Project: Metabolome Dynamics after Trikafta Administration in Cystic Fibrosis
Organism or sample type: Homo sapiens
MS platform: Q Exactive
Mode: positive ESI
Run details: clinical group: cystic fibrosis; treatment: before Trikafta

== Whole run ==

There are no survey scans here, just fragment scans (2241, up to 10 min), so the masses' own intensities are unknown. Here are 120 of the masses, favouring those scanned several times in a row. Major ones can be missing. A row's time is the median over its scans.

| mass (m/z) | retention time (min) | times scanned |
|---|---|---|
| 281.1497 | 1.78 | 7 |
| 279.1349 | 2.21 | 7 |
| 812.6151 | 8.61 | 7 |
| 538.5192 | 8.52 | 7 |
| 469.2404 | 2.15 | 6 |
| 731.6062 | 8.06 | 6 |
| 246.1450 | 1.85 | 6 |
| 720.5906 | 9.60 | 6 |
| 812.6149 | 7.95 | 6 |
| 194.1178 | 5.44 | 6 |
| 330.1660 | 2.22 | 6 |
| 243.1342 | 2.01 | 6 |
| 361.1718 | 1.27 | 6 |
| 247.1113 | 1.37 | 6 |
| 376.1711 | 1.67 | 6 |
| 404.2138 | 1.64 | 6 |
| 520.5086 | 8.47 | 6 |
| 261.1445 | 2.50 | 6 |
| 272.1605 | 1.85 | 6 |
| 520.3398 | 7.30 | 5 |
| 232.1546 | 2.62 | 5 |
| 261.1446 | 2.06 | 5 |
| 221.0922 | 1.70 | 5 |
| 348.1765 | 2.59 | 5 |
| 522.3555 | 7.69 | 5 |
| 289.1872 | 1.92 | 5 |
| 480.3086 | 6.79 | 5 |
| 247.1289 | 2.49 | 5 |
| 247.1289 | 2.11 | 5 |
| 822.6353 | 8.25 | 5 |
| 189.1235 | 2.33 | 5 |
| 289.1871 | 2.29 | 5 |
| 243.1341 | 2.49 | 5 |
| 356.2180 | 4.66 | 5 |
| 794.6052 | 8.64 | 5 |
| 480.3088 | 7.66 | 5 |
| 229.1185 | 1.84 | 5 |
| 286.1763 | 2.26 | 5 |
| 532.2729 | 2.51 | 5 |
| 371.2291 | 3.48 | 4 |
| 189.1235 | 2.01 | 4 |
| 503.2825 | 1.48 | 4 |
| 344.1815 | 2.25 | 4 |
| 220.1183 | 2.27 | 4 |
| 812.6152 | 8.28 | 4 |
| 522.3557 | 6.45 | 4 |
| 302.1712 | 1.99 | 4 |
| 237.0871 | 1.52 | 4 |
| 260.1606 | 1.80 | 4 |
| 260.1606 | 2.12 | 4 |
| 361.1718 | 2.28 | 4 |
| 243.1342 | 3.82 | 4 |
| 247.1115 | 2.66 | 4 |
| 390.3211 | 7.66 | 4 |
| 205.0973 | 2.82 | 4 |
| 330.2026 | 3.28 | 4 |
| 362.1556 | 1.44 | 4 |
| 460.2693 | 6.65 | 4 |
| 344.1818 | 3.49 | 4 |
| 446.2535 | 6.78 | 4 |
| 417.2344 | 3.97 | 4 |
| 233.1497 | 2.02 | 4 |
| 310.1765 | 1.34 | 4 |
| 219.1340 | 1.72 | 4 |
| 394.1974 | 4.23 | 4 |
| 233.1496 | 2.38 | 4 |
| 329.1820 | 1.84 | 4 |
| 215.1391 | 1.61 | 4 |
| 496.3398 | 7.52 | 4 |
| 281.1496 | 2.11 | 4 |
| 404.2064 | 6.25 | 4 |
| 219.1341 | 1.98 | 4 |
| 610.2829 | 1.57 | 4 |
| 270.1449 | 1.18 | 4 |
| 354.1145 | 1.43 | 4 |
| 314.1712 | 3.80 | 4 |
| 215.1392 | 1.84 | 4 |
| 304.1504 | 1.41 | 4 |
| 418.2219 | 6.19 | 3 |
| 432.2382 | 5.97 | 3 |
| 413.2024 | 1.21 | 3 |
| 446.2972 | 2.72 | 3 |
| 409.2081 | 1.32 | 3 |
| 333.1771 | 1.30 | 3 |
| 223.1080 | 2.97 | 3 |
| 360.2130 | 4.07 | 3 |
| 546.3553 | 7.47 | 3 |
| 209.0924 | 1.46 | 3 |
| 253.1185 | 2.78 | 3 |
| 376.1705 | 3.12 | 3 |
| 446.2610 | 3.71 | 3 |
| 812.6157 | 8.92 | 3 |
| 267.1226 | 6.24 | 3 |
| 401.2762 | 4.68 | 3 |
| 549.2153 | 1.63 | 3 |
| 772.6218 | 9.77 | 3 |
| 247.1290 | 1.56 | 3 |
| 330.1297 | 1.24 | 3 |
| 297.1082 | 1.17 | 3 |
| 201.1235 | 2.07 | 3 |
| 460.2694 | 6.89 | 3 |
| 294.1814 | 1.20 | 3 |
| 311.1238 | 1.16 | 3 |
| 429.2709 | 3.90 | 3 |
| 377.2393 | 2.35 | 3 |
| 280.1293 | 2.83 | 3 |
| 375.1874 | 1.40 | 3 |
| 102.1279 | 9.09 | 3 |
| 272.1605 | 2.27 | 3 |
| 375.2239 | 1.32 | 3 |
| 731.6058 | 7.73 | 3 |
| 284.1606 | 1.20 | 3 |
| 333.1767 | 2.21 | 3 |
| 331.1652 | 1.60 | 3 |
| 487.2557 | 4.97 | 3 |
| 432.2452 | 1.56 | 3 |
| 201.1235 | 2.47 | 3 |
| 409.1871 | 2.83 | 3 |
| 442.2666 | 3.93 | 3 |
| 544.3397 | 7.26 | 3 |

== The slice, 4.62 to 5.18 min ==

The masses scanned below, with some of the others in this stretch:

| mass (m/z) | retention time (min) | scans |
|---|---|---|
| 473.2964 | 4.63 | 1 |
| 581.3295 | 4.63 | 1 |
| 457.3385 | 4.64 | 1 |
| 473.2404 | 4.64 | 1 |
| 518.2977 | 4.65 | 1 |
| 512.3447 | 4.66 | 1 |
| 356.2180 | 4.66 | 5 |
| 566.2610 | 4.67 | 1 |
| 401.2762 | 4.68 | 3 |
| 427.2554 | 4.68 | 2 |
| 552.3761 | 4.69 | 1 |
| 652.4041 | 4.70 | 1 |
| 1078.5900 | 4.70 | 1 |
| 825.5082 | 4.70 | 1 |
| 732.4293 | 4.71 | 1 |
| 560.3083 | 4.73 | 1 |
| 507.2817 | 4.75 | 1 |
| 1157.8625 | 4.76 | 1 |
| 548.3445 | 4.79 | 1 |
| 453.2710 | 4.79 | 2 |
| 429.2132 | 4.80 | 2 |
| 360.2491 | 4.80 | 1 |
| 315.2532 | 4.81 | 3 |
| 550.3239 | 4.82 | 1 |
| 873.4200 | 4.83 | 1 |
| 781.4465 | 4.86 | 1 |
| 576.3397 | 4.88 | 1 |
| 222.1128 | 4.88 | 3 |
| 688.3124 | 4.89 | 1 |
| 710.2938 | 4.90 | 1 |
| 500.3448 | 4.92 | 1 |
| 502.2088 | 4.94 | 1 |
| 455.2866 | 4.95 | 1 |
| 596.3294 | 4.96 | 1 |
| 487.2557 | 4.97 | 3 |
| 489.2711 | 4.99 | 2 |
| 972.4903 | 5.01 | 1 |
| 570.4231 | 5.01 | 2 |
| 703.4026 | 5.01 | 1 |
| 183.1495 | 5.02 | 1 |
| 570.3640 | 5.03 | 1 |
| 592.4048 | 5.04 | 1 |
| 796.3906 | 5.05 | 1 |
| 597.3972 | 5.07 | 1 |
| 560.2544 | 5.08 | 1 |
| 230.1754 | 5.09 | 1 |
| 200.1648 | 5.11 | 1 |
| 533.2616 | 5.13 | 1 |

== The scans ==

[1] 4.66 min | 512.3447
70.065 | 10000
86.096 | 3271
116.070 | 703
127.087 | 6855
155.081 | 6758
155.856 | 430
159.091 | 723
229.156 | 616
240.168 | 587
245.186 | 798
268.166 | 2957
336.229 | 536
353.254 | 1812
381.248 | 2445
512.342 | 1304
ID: Likely formula C25H45N5O6 ([M+H]+, ion C25H46N5O6+). Confidence 0.99.
Peaks:
- 70.065 = C4H8N+
- 86.096 = C5H12N+
- 116.070 = C5H10NO2+
- 127.087 = C6H11N2O+
- 155.081 = C7H11N2O2+
- 159.091 = C10H11N2+
- 245.186 = C12H25N2O3+
- 268.166 = C13H22N3O3+
- 353.254 = C18H33N4O3+ (loss of C7H13NO3)
- 512.342 = C25H46N5O6+ precursor

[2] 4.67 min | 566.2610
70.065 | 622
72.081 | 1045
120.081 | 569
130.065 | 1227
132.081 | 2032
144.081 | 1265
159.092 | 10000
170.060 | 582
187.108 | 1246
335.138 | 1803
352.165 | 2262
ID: Likely formula C29H35N5O7 ([M+H]+, ion C29H36N5O7+). Confidence 0.95.
Peaks:
- 70.065 = C4H8N+
- 72.081 = C4H10N+
- 120.081 = C8H10N+
- 130.065 = C9H8N+
- 132.081 = C9H10N+
- 144.081 = C10H10N+
- 159.092 = C10H11N2+
- 170.060 = C11H8NO+
- 187.108 = C8H15N2O3+
- 335.138 = C20H19N2O3+
- 352.165 = C20H22N3O3+
Chance of each structure for C29H35N5O7 [M+H]+:
- CC(C)C(NC(=O)C(N)CC(=O)O)C(=O)NC(Cc1c[nH]c2ccccc12)C(=O)NC(Cc1ccccc1)C(=O)O (in silico) 13%
- CC(C)C(N)C(=O)NC(CC(=O)O)C(=O)NC(Cc1c[nH]c2ccccc12)C(=O)NC(Cc1ccccc1)C(=O)O (in silico) 5%
- not listed 82%

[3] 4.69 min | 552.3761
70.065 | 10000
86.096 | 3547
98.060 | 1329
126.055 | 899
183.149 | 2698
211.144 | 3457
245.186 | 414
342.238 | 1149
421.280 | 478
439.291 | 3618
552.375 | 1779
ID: Likely formula C28H49N5O6 ([M+H]+, ion C28H50N5O6+). Confidence 0.97.
Peaks:
- 70.065 = C4H8N+
- 86.096 = C5H12N+
- 98.060 = C5H8NO+
- 126.055 = C6H8NO2+
- 183.149 = C10H19N2O+
- 211.144 = C11H19N2O2+
- 245.186 = C12H25N2O3+
- 342.238 = C17H32N3O4+
- 421.280 = C22H37N4O4+ (loss of C6H13NO2)
- 439.291 = C22H39N4O5+ (loss of C6H11NO)
- 552.375 = C28H50N5O6+ precursor

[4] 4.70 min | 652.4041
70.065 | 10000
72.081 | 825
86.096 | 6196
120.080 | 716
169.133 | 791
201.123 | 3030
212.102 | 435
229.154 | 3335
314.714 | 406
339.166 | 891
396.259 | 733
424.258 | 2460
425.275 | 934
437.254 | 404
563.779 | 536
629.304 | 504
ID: Likely formula C31H53N7O8 ([M+H]+, ion C31H54N7O8+). Confidence 0.96.
Peaks:
- 70.065 = C4H8N+
- 72.081 = C4H10N+
- 86.096 = C5H12N+
- 120.080 = C8H10N+
- 169.133 = C9H17N2O+
- 201.123 = C9H17N2O3+
- 212.102 = C9H14N3O3+
- 229.154 = C11H21N2O3+
- 339.166 = C15H23N4O5+
- 396.259 = C18H38NO8+
- 424.258 = C22H36N2O6+•
- 425.275 = C21H37N4O5+
- 437.254 = C24H37O7+

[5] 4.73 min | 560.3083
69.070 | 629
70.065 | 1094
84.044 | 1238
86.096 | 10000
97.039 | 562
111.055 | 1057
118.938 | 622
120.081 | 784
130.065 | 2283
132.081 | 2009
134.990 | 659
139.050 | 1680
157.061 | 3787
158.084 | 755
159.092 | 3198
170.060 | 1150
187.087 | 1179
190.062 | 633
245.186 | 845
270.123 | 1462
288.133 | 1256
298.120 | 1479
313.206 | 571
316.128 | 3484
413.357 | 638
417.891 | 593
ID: Likely formula C28H41N5O7 ([M+H]+, ion C28H42N5O7+). Confidence 0.99.
Peaks:
- 69.070 = C5H9+
- 70.065 = C4H8N+
- 84.044 = C4H6NO+
- 86.096 = C5H12N+
- 97.039 = C4H5N2O+
- 111.055 = C5H7N2O+
- 120.081 = C8H10N+
- 130.065 = C9H8N+
- 132.081 = C9H10N+
- 139.050 = C6H7N2O2+
- 157.061 = C6H9N2O3+
- 159.092 = C10H11N2+
- 170.060 = C11H8NO+
- 187.087 = C11H11N2O+
- 245.186 = C12H25N2O3+
- 270.123 = C15H16N3O2+
- 288.133 = C15H18N3O3+
- 316.128 = C16H18N3O4+
Chance of each structure for C28H41N5O7 [M+H]+:
- CCC(C)C(NC(=O)C(Cc1c[nH]c2ccccc12)NC(=O)C(N)CCC(=O)O)C(=O)NC(CC(C)C)C(=O)O (in silico) 5%
- CCC(C)C(NC(=O)C(NC(=O)C(Cc1c[nH]c2ccccc12)NC(=O)C(N)CCC(=O)O)C(C)CC)C(=O)O (in silico) 4%
- CCC(C)C(NC(=O)C(CC(C)C)NC(=O)C(Cc1c[nH]c2ccccc12)NC(=O)C(N)CCC(=O)O)C(=O)O (in silico) 3%
- not listed 88%

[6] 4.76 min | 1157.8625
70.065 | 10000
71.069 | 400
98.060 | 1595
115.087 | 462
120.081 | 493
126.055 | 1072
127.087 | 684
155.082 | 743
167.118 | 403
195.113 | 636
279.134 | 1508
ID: Small ions: 155.082 C7H11N2O2+, 127.087 C6H11N2O+, 126.055 C6H8NO2+, 98.060 C5H8NO+, 70.065 C4H8N+.

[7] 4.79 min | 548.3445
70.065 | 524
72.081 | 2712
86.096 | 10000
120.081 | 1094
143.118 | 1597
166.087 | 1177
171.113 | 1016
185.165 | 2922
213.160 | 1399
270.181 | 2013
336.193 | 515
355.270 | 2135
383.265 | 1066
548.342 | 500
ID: Likely formula C28H45N5O6 ([M+H]+, ion C28H46N5O6+). Confidence 1.00.
Peaks:
- 70.065 = C4H8N+
- 72.081 = C4H10N+
- 86.096 = C5H12N+
- 120.081 = C8H10N+
- 143.118 = C7H15N2O+
- 166.087 = C9H12NO2+
- 171.113 = C8H15N2O2+
- 185.165 = C10H21N2O+
- 213.160 = C11H21N2O2+
- 270.181 = C13H24N3O3+
- 336.193 = C17H26N3O4+
- 355.270 = C18H35N4O3+ (loss of C10H11NO3)
- 383.265 = C19H35N4O4+ (loss of C9H11NO2)
- 548.342 = C28H46N5O6+ precursor

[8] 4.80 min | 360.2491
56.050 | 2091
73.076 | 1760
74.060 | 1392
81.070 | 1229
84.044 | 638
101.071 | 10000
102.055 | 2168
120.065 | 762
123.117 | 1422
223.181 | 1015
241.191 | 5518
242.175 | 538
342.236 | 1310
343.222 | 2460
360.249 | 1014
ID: Likely formula C17H33N3O5 ([M+H]+, ion C17H34N3O5+). Confidence 1.00.
Peaks:
- 56.050 = C3H6N+
- 73.076 = C3H9N2+
- 74.060 = C3H8NO+
- 81.070 = C6H9+
- 84.044 = C4H6NO+
- 101.071 = C4H9N2O+
- 102.055 = C4H8NO2+
- 120.065 = C4H10NO3+
- 123.117 = C9H15+
- 223.181 = C13H23N2O+ (loss of C4H11NO4)
- 241.191 = C13H25N2O2+ (loss of C4H9NO3)
- 242.175 = C13H24NO3+ (loss of C4H10N2O2)
- 343.222 = C17H31N2O5+ (loss of NH3)
- 360.249 = C17H34N3O5+ precursor
Chance of each structure for C17H33N3O5 [M+H]+:
- CCCCCCCCC(=O)NC(CCN)C(=O)NC(C(=O)O)C(C)O (in silico) 7%
- CCC(C)CCCCC(=O)NC(CCN)C(=O)NC(C(=O)O)C(C)O (in silico) 3%
- not listed 90%

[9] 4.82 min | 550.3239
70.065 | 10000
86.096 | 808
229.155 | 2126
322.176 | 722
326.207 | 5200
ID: Likely formula C27H43N5O7 ([M+H]+, ion C27H44N5O7+). Confidence 0.98.
Peaks:
- 70.065 = C4H8N+
- 86.096 = C5H12N+
- 229.155 = C11H21N2O3+
- 322.176 = C16H24N3O4+
- 326.207 = C16H28N3O4+

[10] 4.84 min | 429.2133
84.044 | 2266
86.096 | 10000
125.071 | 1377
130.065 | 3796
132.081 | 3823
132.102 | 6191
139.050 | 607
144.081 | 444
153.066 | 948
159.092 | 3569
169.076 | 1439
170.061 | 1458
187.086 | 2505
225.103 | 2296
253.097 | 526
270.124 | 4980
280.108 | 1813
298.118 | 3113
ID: Ion formula C22H29N4O5+; adduct and structure open. Confidence 0.99.
Peaks:
- 84.044 = C4H6NO+
- 86.096 = C5H12N+
- 125.071 = C6H9N2O+
- 130.065 = C9H8N+
- 132.081 = C9H10N+
- 132.102 = C6H14NO2+
- 139.050 = C6H7N2O2+
- 144.081 = C10H10N+
- 153.066 = C7H9N2O2+
- 159.092 = C10H11N2+
- 169.076 = C11H9N2+
- 170.061 = C11H8NO+
- 187.086 = C11H11N2O+
- 225.103 = C14H13N2O+
- 253.097 = C15H13N2O2+ (loss of C7H16N2O3)
- 270.124 = C15H16N3O2+ (loss of C7H13NO3)
- 280.108 = C16H14N3O2+ (loss of C6H15NO3)
- 298.118 = C16H16N3O3+ (loss of C6H13NO2)

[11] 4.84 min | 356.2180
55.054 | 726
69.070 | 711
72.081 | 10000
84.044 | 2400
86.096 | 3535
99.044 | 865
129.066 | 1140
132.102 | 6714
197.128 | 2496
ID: Tentative composition C17H30N3O5+. Confidence 0.81.
Peaks:
- 55.054 = C4H7+
- 69.070 = C5H9+
- 72.081 = C4H10N+
- 84.044 = C4H6NO+
- 86.096 = C5H12N+
- 99.044 = C5H7O2+
- 129.066 = C5H9N2O2+
- 132.102 = C6H14NO2+
- 197.128 = C10H17N2O2+ (loss of C7H13NO3)

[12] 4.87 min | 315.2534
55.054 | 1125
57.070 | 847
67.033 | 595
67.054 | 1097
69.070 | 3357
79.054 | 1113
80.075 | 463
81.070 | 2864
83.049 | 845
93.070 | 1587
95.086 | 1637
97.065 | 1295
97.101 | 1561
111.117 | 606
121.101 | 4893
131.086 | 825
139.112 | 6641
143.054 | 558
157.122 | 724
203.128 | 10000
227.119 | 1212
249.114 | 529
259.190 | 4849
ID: [M+H]+ of Dibutyl sebacate (C18H34O4); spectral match. CCCCOC(=O)CCCCCCCCC(=O)OCCCC.
Peaks:
- 55.054 = C4H7+
- 57.070 = C4H9+ (*CCCC)
- 67.054 = C5H7+
- 69.070 = C5H9+
- 79.054 = C6H7+
- 81.070 = C6H9+
- 83.049 = C5H7O+
- 93.070 = C7H9+
- 95.086 = C7H11+
- 97.065 = C6H9O+
- 97.101 = C7H13+
- 111.117 = C8H15+
- 121.101 = C9H13+
- 131.086 = C10H11+
- 139.112 = C9H15O+ (loss of C9H20O3)
- 157.122 = C9H17O2+ (*CCCCC(=O)OCCCC)
- 203.128 = C10H19O4+ (loss of C8H16)
- 259.190 = C14H27O4+ (*OC(=O)CCCCCCCCC(=O)OCCCC)

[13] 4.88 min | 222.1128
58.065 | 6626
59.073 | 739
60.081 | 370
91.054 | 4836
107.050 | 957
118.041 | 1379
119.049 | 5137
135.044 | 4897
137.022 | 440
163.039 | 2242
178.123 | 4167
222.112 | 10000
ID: Ion formula C12H16NO3+; adduct and structure open. Confidence 1.00.
Peaks:
- 58.065 = C3H8N+ (loss of C9H8O3)
- 60.081 = C3H10N+ (loss of C9H6O3)
- 91.054 = C7H7+ (loss of C5H9NO3)
- 107.050 = C7H7O+ (loss of C5H9NO2)
- 118.041 = C8H6O+•
- 119.049 = C8H7O+ (loss of C4H9NO2)
- 135.044 = C8H7O2+ (loss of C4H9NO)
- 163.039 = C9H7O3+ (loss of C3H9N)
- 178.123 = C11H16NO+ (loss of CO2)
- 222.112 = C12H16NO3+ precursor

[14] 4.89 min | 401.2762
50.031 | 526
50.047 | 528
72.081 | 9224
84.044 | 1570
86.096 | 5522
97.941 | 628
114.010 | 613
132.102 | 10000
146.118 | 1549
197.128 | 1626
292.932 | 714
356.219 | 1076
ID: Ion formula C19H37N4O5+; adduct and structure open. Another ion of the same compound would help confirm this. Confidence 0.94.
Peaks:
- 72.081 = C4H10N+
- 84.044 = C4H6NO+
- 86.096 = C5H12N+
- 132.102 = C6H14NO2+
- 146.118 = C7H16NO2+
- 197.128 = C10H17N2O2+
- 356.219 = C17H30N3O5+ (loss of C2H7N)

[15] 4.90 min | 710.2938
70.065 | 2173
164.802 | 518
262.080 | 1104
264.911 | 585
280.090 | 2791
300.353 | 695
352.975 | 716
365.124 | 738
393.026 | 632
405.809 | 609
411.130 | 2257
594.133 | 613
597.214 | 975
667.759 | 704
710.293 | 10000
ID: Likely formula C32H45N7O8S ([M+Na]+, ion C32H45N7NaO8S+). Confidence 0.92. Class: Carboxylic acids and derivatives. Another ion of the same compound would help confirm this.
Peaks:
- 70.065 = C4H8N+
- 262.080 = C10H13N3NaO4+
- 710.293 = C32H45N7NaO8S+ precursor

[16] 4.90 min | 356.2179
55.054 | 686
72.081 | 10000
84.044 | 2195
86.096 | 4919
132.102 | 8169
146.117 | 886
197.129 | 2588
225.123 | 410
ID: Tentative composition C17H30N3O5+. Confidence 0.81.
Peaks:
- 55.054 = C4H7+
- 72.081 = C4H10N+
- 84.044 = C4H6NO+
- 86.096 = C5H12N+
- 132.102 = C6H14NO2+
- 146.117 = C7H16NO2+
- 197.129 = C10H17N2O2+ (loss of C7H13NO3)
- 225.123 = C11H17N2O3+ (loss of C6H13NO2)

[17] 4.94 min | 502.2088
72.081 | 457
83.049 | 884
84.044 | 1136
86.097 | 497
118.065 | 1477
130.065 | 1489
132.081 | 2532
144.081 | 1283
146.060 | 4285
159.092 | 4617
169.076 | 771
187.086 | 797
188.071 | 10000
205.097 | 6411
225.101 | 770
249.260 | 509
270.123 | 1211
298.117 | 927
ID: Likely formula C27H27N5O5 ([M+H]+, ion C27H28N5O5+). Confidence 0.96.
Peaks:
- 72.081 = C4H10N+
- 83.049 = C5H7O+
- 84.044 = C4H6NO+
- 86.097 = C5H12N+
- 118.065 = C8H8N+
- 130.065 = C9H8N+
- 132.081 = C9H10N+
- 144.081 = C10H10N+
- 146.060 = C9H8NO+
- 159.092 = C10H11N2+
- 169.076 = C11H9N2+
- 187.086 = C11H11N2O+
- 188.071 = C11H10NO2+
- 205.097 = C11H13N2O2+
- 225.101 = C14H13N2O+
- 270.123 = C15H16N3O2+
Chance of each structure for C27H27N5O5 [M+H]+:
- O=C1CCC(C(=O)NC(Cc2c[nH]c3ccccc23)C(=O)NC(Cc2c[nH]c3ccccc23)C(=O)O)N1 (in silico) 14%
- not listed 86%

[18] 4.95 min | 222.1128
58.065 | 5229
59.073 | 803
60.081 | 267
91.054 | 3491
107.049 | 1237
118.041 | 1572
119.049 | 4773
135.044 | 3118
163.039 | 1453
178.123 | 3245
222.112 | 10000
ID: Ion formula C12H16NO3+; adduct and structure open. Confidence 1.00.
Peaks:
- 58.065 = C3H8N+ (loss of C9H8O3)
- 60.081 = C3H10N+ (loss of C9H6O3)
- 91.054 = C7H7+ (loss of C5H9NO3)
- 107.049 = C7H7O+ (loss of C5H9NO2)
- 118.041 = C8H6O+•
- 119.049 = C8H7O+ (loss of C4H9NO2)
- 135.044 = C8H7O2+ (loss of C4H9NO)
- 163.039 = C9H7O3+ (loss of C3H9N)
- 178.123 = C11H16NO+ (loss of CO2)
- 222.112 = C12H16NO3+ precursor

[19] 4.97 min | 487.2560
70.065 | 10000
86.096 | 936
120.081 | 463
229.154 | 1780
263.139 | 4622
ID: Ion formula C25H35N4O6+; adduct and structure open. Confidence 0.98.
Peaks:
- 70.065 = C4H8N+
- 86.096 = C5H12N+
- 120.081 = C8H10N+
- 229.154 = C11H21N2O3+
- 263.139 = C14H19N2O3+

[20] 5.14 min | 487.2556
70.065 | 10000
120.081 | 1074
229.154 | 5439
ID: Ion formula C25H35N4O6+; adduct and structure open. Confidence 0.99.
Peaks:
- 70.065 = C4H8N+
- 120.081 = C8H10N+
- 229.154 = C11H21N2O3+

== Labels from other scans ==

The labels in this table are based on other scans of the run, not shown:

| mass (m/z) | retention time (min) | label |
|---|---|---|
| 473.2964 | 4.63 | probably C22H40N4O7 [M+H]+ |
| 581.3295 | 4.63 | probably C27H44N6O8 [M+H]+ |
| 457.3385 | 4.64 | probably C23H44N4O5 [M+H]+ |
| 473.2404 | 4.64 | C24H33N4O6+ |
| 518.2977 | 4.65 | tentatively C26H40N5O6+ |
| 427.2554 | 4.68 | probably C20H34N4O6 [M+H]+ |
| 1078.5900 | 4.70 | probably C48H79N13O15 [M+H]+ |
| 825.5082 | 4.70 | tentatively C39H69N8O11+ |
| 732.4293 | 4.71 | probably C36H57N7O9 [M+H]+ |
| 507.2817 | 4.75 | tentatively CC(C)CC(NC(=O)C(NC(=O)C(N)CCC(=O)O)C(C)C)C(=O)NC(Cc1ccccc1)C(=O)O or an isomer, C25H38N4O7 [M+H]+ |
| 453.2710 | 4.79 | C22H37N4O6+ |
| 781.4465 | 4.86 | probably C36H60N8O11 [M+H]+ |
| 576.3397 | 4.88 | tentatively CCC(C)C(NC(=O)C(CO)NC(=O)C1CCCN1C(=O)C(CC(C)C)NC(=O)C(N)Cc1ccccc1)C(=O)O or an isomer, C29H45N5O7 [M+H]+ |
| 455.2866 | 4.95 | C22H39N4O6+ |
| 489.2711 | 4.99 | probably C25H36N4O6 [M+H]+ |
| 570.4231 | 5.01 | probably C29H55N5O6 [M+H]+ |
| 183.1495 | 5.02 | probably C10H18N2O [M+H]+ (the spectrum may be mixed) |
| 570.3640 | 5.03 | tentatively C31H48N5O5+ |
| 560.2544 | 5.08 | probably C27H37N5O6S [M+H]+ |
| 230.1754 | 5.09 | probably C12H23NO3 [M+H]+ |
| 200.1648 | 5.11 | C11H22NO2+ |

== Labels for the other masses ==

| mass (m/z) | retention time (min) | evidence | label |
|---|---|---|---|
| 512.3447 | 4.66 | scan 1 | probably C25H45N5O6 [M+H]+ |
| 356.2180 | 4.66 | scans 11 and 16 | tentatively C17H30N3O5+ |
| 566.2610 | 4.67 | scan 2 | probably C29H35N5O7 [M+H]+ |
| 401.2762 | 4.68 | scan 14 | probably C19H37N4O5+ |
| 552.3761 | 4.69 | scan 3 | probably C28H49N5O6 [M+H]+ |
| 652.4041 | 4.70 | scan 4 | probably C31H53N7O8 [M+H]+ |
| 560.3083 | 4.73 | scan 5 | probably C28H41N5O7 [M+H]+ |
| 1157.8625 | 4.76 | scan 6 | unknown |
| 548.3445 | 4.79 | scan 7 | probably C28H45N5O6 [M+H]+ |
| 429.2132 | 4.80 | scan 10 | C22H29N4O5+ |
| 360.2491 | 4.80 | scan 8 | probably C17H33N3O5 [M+H]+ |
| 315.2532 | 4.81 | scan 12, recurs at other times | putatively Dibutyl sebacate, C18H34O4 [M+H]+, usually a lab contaminant (perhaps background, or a peak's tail) |
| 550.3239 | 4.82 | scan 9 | probably C27H43N5O7 [M+H]+ |
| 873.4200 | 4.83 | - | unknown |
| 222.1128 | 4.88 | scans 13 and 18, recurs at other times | C12H16NO3+ (perhaps background, or a peak's tail) |
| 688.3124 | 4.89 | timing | probably [M+H]+ of the molecule that gives 710.2938 (C32H45N7O8S) |
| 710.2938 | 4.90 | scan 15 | probably C32H45N7O8S [M+Na]+ |
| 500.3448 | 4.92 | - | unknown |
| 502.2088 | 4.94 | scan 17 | probably C27H27N5O5 [M+H]+ |
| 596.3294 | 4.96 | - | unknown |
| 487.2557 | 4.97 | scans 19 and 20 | C25H35N4O6+ |
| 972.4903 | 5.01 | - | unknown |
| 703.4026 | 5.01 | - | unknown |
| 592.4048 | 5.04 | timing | probably [M+Na]+ of the molecule that gives 570.4231 (C29H55N5O6) |
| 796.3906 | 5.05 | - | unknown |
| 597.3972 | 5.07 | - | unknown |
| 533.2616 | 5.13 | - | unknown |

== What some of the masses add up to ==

- At 4.90 min, 2 masses probably come from one molecule, C32H45N7O8S: 710.2938 [M+Na]+ and 688.3124 [M+H]+.
- At 5.01 min, 2 masses probably come from one molecule, C29H55N5O6: 570.4231 [M+H]+ and 592.4048 [M+Na]+.